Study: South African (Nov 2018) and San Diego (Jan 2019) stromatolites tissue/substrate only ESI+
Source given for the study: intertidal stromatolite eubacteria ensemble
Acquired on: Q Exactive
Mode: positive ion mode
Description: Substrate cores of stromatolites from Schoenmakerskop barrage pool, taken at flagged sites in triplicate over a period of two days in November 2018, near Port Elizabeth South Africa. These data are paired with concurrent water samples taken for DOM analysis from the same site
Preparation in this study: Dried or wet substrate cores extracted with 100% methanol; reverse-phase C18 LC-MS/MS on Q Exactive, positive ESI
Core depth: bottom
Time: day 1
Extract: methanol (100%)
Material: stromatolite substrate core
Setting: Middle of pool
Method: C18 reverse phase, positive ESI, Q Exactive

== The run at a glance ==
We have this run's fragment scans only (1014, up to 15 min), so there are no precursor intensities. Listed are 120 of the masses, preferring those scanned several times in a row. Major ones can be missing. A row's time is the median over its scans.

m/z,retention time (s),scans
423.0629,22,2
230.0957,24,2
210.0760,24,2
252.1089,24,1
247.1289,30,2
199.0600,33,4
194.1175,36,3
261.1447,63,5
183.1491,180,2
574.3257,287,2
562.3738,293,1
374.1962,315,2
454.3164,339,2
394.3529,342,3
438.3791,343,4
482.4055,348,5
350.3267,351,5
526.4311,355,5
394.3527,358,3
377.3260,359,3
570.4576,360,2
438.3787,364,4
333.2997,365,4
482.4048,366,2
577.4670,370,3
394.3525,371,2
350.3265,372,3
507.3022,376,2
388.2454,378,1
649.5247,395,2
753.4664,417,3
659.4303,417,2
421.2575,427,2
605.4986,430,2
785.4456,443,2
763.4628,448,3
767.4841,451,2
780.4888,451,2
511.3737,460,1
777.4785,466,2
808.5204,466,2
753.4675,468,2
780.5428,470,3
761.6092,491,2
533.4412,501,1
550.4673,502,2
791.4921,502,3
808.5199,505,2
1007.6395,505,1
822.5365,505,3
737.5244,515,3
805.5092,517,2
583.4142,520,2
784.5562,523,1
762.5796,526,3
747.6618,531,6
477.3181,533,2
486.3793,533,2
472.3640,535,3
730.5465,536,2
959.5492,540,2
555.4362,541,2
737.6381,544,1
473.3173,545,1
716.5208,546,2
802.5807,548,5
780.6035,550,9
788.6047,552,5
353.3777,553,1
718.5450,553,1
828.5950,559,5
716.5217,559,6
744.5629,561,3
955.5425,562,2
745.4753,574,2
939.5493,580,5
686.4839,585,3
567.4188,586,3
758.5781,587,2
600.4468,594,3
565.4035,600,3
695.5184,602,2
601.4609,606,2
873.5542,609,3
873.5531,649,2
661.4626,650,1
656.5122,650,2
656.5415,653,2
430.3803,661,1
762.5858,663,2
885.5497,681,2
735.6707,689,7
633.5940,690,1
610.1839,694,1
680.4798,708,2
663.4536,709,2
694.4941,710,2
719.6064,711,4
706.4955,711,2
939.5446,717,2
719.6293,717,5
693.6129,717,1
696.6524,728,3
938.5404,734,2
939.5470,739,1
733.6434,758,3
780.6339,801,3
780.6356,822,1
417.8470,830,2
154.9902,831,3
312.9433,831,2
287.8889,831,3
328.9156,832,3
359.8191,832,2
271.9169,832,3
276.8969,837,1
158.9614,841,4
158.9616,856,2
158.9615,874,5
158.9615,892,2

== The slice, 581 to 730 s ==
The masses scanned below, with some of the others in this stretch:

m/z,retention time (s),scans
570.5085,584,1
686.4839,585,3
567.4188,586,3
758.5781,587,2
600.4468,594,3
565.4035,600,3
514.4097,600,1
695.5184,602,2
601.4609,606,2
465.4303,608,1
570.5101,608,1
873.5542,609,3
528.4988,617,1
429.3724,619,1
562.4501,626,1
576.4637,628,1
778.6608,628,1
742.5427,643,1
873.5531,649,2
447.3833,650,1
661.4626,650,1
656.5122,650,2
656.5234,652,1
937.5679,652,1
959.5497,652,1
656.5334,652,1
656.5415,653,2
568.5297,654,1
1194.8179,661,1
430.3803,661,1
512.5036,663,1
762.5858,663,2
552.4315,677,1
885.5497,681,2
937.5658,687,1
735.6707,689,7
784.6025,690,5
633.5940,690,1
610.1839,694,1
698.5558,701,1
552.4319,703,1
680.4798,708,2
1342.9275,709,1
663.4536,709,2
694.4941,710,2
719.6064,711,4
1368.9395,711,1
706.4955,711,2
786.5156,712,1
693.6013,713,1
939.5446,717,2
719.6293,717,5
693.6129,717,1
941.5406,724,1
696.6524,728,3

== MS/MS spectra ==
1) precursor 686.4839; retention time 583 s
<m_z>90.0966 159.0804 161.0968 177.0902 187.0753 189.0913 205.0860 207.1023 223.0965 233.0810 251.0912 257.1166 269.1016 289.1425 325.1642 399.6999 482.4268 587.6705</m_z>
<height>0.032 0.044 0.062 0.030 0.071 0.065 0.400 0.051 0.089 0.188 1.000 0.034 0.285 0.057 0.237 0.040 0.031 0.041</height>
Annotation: Ion C37H68NO10+, likely [M+NH4]+ of C37H64O10; structure open.
Peak formulas, by exact mass:
325.1642: C17H25O6+
289.1425: C17H21O4+
269.1016: C13H17O6+
251.0912: C13H15O5+
233.0810: C13H13O4+
223.0965: C12H15O4+
207.1023: C12H15O3+
205.0860: C12H13O3+
189.0913: C12H13O2+
187.0753: C12H11O2+
161.0968: C11H13O+
159.0804: C11H11O+

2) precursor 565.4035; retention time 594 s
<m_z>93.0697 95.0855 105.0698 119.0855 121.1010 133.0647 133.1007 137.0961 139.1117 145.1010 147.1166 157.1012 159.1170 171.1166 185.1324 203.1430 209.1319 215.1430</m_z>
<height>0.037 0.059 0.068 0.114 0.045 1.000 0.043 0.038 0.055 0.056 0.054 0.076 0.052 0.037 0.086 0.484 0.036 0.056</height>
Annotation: C40H52O2, seen as [M+H]+. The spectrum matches Canthaxanthin (Euglenanone), CC(C=CC=C(C)C=CC1=C(C)C(=O)CCC1(C)C)=CC=CC=C(C)C=CC=C(C)C=CC1=C(C)C(=O)CCC1(C)C (MSI level 2).
Peak formulas, by exact mass:
215.1430: C15H19O+
209.1319: C16H17+
203.1430: C14H19O+
185.1324: C14H17+
171.1166: C13H15+
159.1170: C12H15+
157.1012: C12H13+
147.1166: C11H15+
145.1010: C11H13+
139.1117: C9H15O+
137.0961: C9H13O+
133.1007: C10H13+
133.0647: C9H9O+
121.1010: C9H13+
119.0855: C9H11+
105.0698: C8H9+
95.0855: C7H11+
93.0697: C7H9+

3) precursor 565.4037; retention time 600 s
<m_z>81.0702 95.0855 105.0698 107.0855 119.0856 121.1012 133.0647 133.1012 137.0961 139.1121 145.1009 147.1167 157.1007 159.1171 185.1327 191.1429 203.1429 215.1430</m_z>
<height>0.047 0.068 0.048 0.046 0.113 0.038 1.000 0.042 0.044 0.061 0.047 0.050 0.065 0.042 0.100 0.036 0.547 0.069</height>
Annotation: Level 2: Canthaxanthin (Euglenanone) | C40H52O2 | [M+H]+ | CC(C=CC=C(C)C=CC1=C(C)C(=O)CCC1(C)C)=CC=CC=C(C)C=CC=C(C)C=CC1=C(C)C(=O)CCC1(C)C.
Peak formulas, by exact mass:
215.1430: C15H19O+
203.1429: C14H19O+
191.1429: C13H19O+
185.1327: C14H17+
159.1171: C12H15+
157.1007: C12H13+
147.1167: C11H15+
145.1009: C11H13+
139.1121: C9H15O+
137.0961: C9H13O+
133.1012: C10H13+
133.0647: C9H9O+
121.1012: C9H13+
119.0856: C9H11+
107.0855: C8H11+
105.0698: C8H9+
95.0855: C7H11+
81.0702: C6H9+

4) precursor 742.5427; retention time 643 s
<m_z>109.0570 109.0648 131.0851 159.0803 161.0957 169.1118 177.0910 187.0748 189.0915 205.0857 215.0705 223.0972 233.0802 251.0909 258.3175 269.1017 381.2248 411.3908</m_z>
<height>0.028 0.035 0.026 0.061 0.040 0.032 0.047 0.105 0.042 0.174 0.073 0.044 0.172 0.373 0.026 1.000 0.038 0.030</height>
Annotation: Formula candidates: C39H77NNaO10+ 0.54. Top candidate: [M+Na]+ of C39H77NO10. If C39H77NNaO10+: peaks explained: 269.1017 C13H17O6+, 251.0909 C13H15O5+, 233.0802 C13H13O4+, 223.0972 C12H15O4+, 215.0705 C13H11O3+, 205.0857 C12H13O3+, 189.0915 C12H13O2+, 187.0748 C12H11O2+, 177.0910 C11H13O2+, 159.0803 C11H11O+.

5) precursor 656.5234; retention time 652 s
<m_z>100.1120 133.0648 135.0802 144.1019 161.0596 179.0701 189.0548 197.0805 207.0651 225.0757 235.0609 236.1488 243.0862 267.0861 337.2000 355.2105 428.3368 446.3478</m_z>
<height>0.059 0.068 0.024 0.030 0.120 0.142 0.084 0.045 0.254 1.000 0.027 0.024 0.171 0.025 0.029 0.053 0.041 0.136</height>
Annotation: Best ion formula, uncertain: C39H71NNaO5+. This ion alone may not settle the call.
Peak formulas, by exact mass:
428.3368: C24H46NO5+
225.0757: C11H13O5+
207.0651: C11H11O4+
197.0805: C10H13O4+
189.0548: C11H9O3+
179.0701: C10H11O3+
161.0596: C10H9O2+
133.0648: C9H9O+
100.1120: C6H14N+

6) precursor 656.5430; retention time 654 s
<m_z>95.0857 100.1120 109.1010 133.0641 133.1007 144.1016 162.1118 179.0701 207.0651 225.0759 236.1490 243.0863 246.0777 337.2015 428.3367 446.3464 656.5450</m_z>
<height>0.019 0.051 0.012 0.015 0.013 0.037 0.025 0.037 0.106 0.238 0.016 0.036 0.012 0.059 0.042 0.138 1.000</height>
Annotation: Fragments are those of a DGTS or DGTA betaine lipid. Mass fits DGTS 28:0, C38H73NO7, as [M+H]+.
Peak formulas, by exact mass:
656.5450: C38H74NO7+ (precursor)
446.3464: C24H48NO6+
428.3367: C24H46NO5+
337.2015: C19H29O5+
243.0863: C11H15O6+
236.1490: C10H22NO5+
225.0759: C11H13O5+
207.0651: C11H11O4+
179.0701: C10H11O3+
162.1118: C7H16NO3+
144.1016: C7H14NO2+
133.1007: C10H13+
133.0641: C9H9O+
109.1010: C8H13+
100.1120: C6H14N+
95.0857: C7H11+

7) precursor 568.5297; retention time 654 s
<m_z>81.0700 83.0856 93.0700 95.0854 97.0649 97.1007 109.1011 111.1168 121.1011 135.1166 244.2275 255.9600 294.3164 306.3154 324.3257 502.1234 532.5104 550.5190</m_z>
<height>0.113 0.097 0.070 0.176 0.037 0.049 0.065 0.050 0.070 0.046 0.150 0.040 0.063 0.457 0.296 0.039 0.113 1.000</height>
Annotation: Tentatively the lipid Cer 35:1;O3 (C35H69NO4, [M+H]+).
Peak formulas, by exact mass:
550.5190: C35H68NO3+ (H2O lost)
532.5104: C35H66NO2+ (2 H2O lost)
324.3257: C21H42NO+
306.3154: C21H40N+
294.3164: C20H40N+
244.2275: C14H30NO2+
135.1166: C10H15+
121.1011: C9H13+
111.1168: C8H15+
109.1011: C8H13+
97.1007: C7H13+
95.0854: C7H11+
93.0700: C7H9+
83.0856: C6H11+
81.0700: C6H9+

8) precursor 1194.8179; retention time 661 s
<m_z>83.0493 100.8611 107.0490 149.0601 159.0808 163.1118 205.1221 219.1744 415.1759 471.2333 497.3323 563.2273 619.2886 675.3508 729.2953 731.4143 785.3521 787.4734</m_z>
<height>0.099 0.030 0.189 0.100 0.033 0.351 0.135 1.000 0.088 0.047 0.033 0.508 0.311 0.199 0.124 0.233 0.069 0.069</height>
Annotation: Likely Antioxidant 1010, CC(C)(C)c1cc(CCC(=O)OCC(COC(=O)CCc2cc(C(C)(C)C)c(O)c(C(C)(C)C)c2)(COC(=O)CCc2cc(C(C)(C)C)c(O)c(C(C)(C)C)c2)COC(=O)CCc2cc(C(C)(C)C)c(O)c(C(C)(C)C)c2)cc(C(C)(C)C)c1O (C73H108O12, [M+NH4]+).
Candidates for C73H108O12 [M+NH4]+, with the chance of each:
Antioxidant 1010, CC(C)(C)c1cc(CCC(=O)OCC(COC(=O)CCc2cc(C(C)(C)C)c(O)c(C(C)(C)C)c2)(COC(=O)CCc2cc(C(C)(C)C)c(O)c(C(C)(C)C)c2)COC(=O)CCc2cc(C(C)(C)C)c(O)c(C(C)(C)C)c2)cc(C(C)(C)C)c1O, p=0.85
other, p=0.15
Peak formulas, by exact mass:
785.3521: C45H53O12+
731.4143: C44H59O9+
675.3508: C40H51O9+
471.2333: C34H31O2+
415.1759: C23H27O7+
219.1744: C15H23O+
205.1221: C13H17O2+
163.1118: C11H15O+
149.0601: C9H9O2+
107.0490: C7H7O+ hydroxybenzyl
83.0493: C5H7O+

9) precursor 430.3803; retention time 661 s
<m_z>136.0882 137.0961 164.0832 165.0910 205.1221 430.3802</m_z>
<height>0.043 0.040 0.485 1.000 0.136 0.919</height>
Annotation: Formula candidates: C25H53NO2P+ 0.41.

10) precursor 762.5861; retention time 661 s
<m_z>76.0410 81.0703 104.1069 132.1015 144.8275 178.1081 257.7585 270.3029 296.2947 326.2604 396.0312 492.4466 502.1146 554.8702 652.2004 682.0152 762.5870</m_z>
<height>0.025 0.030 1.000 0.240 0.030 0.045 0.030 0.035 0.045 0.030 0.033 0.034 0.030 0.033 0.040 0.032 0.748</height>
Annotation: Fragments with one fitting formula: 132.1015 C6H14NO2+, 104.1069 C5H14NO+. Commonly read as 104.1069 (choline), though other structures fit.

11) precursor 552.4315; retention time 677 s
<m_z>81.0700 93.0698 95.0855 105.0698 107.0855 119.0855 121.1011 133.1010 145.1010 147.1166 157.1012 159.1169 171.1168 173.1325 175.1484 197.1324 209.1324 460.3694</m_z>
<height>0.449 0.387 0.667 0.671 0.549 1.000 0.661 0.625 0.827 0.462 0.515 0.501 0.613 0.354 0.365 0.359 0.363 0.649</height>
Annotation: Fragments with one fitting formula: 173.1325 C13H17+, 171.1168 C13H15+, 159.1169 C12H15+, 157.1012 C12H13+, 147.1166 C11H15+, 145.1010 C11H13+, 133.1010 C10H13+, 121.1011 C9H13+, 119.0855 C9H11+, 107.0855 C8H11+, 105.0698 C8H9+, 95.0855 C7H11+, 93.0698 C7H9+, 81.0700 C6H9+. Formula candidates: C38H54N3+ 0.15.

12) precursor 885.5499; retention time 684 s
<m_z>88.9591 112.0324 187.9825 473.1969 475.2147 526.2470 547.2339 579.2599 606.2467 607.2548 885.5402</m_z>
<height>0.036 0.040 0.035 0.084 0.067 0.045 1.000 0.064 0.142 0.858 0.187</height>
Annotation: [M+H]+ of C55H72N4O6; a weak lead is Pheophytin-b, C=Cc1c(C)c2cc3nc(c4c5[nH]c(cc6nc(cc1[nH]2)C(C=O)=C6CC)c(C)c5C(=O)C4C(=O)OC)C(CCC(=O)OCC=C(C)CCCC(C)CCCC(C)CCCC(C)C)C3C or something close to it.
Peak formulas, by exact mass:
607.2548: C35H35N4O6+
606.2467: C35H34N4O6+•
579.2599: C34H35N4O5+
547.2339: C33H31N4O4+
526.2470: C35H32N3O2+
475.2147: C35H27N2+

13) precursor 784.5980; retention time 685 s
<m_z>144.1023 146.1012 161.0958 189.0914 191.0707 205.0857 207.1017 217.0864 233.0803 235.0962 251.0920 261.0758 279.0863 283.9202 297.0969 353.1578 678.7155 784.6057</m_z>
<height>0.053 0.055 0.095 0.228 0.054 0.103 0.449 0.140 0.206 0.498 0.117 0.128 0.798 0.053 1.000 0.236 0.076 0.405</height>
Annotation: Fragments with one fitting formula: 144.1023 C7H14NO2+.

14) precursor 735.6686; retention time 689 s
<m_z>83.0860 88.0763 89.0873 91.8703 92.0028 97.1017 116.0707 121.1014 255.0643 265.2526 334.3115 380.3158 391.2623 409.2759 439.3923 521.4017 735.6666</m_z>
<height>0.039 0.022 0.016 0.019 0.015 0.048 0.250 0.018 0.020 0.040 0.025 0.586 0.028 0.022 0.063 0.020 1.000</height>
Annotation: Fragments with one fitting formula: 116.0707 C5H10NO2+, 97.1017 C7H13+, 83.0860 C6H11+.

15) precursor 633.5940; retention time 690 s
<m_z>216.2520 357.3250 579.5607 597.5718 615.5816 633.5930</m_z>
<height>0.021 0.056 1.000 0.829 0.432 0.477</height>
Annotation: Best ion formula, uncertain: C40H77N2O3+.
Peak formulas, by exact mass:
633.5930: C40H77N2O3+ (precursor)
615.5816: C40H75N2O2+ (H2O lost)
597.5718: C40H73N2O+ (2 H2O lost)
579.5607: C40H71N2+ (3 H2O lost)

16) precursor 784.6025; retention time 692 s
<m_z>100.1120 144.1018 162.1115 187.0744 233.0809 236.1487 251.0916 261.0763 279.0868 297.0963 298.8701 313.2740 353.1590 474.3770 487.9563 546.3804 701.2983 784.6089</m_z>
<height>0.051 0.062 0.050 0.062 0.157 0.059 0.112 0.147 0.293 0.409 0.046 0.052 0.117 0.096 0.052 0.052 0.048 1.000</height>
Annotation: Fragments with one fitting formula: 144.1018 C7H14NO2+, 100.1120 C6H14N+.

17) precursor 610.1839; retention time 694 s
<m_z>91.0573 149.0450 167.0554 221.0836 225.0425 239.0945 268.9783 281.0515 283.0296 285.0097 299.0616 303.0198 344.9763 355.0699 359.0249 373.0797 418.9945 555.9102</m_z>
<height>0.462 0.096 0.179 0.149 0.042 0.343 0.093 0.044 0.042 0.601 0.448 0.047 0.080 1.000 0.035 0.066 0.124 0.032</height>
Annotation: Reads as siloxane background ion.

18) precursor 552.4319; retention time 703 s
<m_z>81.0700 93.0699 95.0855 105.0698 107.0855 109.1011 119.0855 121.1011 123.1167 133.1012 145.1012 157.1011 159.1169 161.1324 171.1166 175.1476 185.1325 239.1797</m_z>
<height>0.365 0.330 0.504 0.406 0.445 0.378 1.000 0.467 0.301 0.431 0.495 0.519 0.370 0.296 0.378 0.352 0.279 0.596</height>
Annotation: Fragments with one fitting formula: 171.1166 C13H15+, 161.1324 C12H17+, 159.1169 C12H15+, 157.1011 C12H13+, 145.1012 C11H13+, 133.1012 C10H13+, 123.1167 C9H15+, 121.1011 C9H13+, 119.0855 C9H11+, 109.1011 C8H13+, 107.0855 C8H11+, 105.0698 C8H9+, 95.0855 C7H11+, 93.0699 C7H9+, 81.0700 C6H9+.

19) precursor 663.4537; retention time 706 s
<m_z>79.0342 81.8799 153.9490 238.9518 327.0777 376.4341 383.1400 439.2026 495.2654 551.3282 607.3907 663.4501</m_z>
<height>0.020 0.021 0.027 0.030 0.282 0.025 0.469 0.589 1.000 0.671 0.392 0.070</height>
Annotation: C42H63O4P, seen as [M+H]+. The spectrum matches Tris(2,4-di-tert-butylphenyl)phosphate, CC(C)(C)c1ccc(OP(=O)(Oc2ccc(C(C)(C)C)cc2C(C)(C)C)Oc2ccc(C(C)(C)C)cc2C(C)(C)C)c(C(C)(C)C)c1 (MSI level 2).
Peak formulas, by exact mass:
663.4501: C42H64O4P+ (precursor)
607.3907: C38H56O4P+ (C4H8 lost)
551.3282: C34H48O4P+ (C8H16 lost)
495.2654: C30H40O4P+ (C12H24 lost)
439.2026: C26H32O4P+
383.1400: C22H24O4P+

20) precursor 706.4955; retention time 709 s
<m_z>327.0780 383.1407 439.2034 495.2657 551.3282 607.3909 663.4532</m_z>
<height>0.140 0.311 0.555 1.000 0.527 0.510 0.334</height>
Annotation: Formula candidates: C44H69NO4P+ 0.13.

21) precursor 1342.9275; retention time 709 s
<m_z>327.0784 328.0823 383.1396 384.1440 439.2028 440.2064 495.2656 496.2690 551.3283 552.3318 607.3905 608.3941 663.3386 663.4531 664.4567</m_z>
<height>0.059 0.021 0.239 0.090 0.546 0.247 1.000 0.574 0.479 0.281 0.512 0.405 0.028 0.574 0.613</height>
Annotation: Comes out with scan 19, and the two masses fit one molecule, C42H63O4P, as [M+H]+ there and [2M+NH4]+ here. The ion is then C84H130NO8P2+.

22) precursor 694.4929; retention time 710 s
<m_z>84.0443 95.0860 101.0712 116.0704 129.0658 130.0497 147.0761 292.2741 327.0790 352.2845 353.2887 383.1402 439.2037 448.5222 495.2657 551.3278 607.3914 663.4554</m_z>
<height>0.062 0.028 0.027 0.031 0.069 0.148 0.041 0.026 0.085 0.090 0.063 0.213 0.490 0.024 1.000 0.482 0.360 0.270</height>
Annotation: Fragments with one fitting formula: 130.0497 C5H8NO3+, 129.0658 C5H9N2O2+, 84.0443 C4H6NO+.

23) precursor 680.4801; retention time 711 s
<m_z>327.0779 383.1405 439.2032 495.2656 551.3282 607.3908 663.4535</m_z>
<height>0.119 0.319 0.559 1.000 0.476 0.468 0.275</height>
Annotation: Comes out with scan 19, and together they fit one molecule, C42H63O4P, as [M+H]+ there and [M+NH4]+ here. Likely Tris(2,4-di-tert-butylphenyl)phosphate, CC(C)(C)c1ccc(OP(=O)(Oc2ccc(C(C)(C)C)cc2C(C)(C)C)Oc2ccc(C(C)(C)C)cc2C(C)(C)C)c(C(C)(C)C)c1 (C42H63O4P, [M+NH4]+).
Candidates for C42H63O4P [M+NH4]+, with the chance of each:
Tris(2,4-di-tert-butylphenyl)phosphate, CC(C)(C)c1ccc(OP(=O)(Oc2ccc(C(C)(C)C)cc2C(C)(C)C)Oc2ccc(C(C)(C)C)cc2C(C)(C)C)c(C(C)(C)C)c1, p=0.84
other, p=0.16
Peak formulas, by exact mass:
663.4535: C42H64O4P+ (NH3 lost)
607.3908: C38H56O4P+ (C4H11N lost)
551.3282: C34H48O4P+ (C8H19N lost)
495.2656: C30H40O4P+ (C12H27N lost)
439.2032: C26H32O4P+
383.1405: C22H24O4P+
327.0779: C18H16O4P+

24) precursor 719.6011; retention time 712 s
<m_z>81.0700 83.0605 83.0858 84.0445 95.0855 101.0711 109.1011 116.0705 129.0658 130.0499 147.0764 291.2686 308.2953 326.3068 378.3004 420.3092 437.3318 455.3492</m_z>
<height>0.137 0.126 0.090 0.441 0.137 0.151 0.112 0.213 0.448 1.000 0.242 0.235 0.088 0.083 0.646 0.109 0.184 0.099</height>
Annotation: Fragments with one fitting formula: 147.0764 C5H11N2O3+, 130.0499 C5H8NO3+, 129.0658 C5H9N2O2+, 116.0705 C5H10NO2+, 109.1011 C8H13+, 101.0711 C4H9N2O+, 95.0855 C7H11+, 84.0445 C4H6NO+, 83.0858 C6H11+, 83.0605 C4H7N2+, 81.0700 C6H9+. Commonly read as 84.0445 (glutamate or glutamine fragment), though other structures fit.

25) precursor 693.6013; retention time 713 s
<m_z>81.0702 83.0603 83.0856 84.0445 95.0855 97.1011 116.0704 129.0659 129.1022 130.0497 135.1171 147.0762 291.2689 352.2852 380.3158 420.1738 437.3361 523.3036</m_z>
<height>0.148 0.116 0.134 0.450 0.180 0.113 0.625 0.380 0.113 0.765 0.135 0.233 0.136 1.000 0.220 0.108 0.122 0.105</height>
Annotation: Fragments with one fitting formula: 147.0762 C5H11N2O3+, 135.1171 C10H15+, 130.0497 C5H8NO3+, 129.1022 C6H13N2O+, 129.0659 C5H9N2O2+, 116.0704 C5H10NO2+, 97.1011 C7H13+, 95.0855 C7H11+, 84.0445 C4H6NO+, 83.0856 C6H11+, 83.0603 C4H7N2+, 81.0702 C6H9+. Commonly read as 84.0445 (glutamate or glutamine fragment), though other structures fit.

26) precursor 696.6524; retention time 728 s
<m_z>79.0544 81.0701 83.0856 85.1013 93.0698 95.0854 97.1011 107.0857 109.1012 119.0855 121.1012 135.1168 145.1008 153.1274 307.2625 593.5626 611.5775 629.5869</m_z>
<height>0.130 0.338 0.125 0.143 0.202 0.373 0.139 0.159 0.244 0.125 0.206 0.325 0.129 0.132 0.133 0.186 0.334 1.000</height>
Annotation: Ion C43H86NO5+, likely [M+NH4]+ of C43H82O5; structure open.
Peak formulas, by exact mass:
629.5869: C42H77O3+
611.5775: C42H75O2+
307.2625: C20H35O2+
153.1274: C10H17O+
145.1008: C11H13+
135.1168: C10H15+
121.1012: C9H13+
119.0855: C9H11+
109.1012: C8H13+
107.0857: C8H11+
97.1011: C7H13+
95.0854: C7H11+
93.0698: C7H9+
85.1013: C6H13+
83.0856: C6H11+
81.0701: C6H9+
79.0544: C6H7+

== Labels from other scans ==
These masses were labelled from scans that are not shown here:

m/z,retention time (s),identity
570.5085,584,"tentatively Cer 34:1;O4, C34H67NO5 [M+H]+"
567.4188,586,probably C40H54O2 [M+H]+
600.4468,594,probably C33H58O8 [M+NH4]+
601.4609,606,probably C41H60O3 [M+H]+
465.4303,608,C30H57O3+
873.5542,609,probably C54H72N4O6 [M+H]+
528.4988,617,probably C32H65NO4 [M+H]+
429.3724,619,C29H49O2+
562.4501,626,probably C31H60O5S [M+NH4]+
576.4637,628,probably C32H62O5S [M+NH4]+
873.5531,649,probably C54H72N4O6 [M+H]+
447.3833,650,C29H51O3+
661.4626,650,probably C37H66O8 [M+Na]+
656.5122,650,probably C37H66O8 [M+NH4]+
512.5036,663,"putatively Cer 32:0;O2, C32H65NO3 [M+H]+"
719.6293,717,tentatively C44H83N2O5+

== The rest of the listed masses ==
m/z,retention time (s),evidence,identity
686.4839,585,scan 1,probably C37H64O10 [M+NH4]+
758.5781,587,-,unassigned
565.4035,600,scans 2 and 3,"putatively Canthaxanthin (Euglenanone), C40H52O2 [M+H]+"
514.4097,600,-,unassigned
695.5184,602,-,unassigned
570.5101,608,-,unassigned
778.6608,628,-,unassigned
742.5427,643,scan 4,unassigned
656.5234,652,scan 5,tentatively C39H71NNaO5+
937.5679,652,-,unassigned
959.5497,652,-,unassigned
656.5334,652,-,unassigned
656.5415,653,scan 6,"DGTS 28:0, C38H73NO7 [M+H]+"
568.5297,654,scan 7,"tentatively Cer 35:1;O3, C35H69NO4 [M+H]+"
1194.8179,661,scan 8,"likely Antioxidant 1010, C73H108O12 [M+NH4]+, usually a lab contaminant"
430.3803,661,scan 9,unassigned
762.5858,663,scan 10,unassigned
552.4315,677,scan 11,unassigned
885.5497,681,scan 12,"tentatively Pheophytin-b or an isomer, C55H72N4O6 [M+H]+"
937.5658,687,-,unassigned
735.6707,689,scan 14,unassigned
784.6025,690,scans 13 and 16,unassigned
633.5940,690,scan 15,tentatively C40H77N2O3+
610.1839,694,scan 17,probably a siloxane background ion
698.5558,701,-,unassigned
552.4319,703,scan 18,unassigned
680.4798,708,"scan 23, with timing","probably [M+NH4]+ of the molecule that gives 663.4536 (putatively Tris(2,4-di-tert-butylphenyl)phosphate), usually a lab contaminant"
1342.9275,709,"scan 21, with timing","probably [2M+NH4]+ of the molecule that gives 663.4536 (putatively Tris(2,4-di-tert-butylphenyl)phosphate), usually a lab contaminant"
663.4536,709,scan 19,"putatively Tris(2,4-di-tert-butylphenyl)phosphate, C42H63O4P [M+H]+, usually a lab contaminant"
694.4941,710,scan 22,unassigned
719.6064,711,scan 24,unassigned
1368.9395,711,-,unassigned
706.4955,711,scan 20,unassigned
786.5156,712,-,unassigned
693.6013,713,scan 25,unassigned
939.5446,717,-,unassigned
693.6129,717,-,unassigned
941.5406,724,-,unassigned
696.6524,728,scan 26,probably C43H82O5 [M+NH4]+

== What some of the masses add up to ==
- At 709 s, 3 masses probably come from one molecule, putatively Tris(2,4-di-tert-butylphenyl)phosphate (C42H63O4P), usually a lab contaminant: 663.4536 [M+H]+, 680.4798 [M+NH4]+ and 1342.9275 [2M+NH4]+.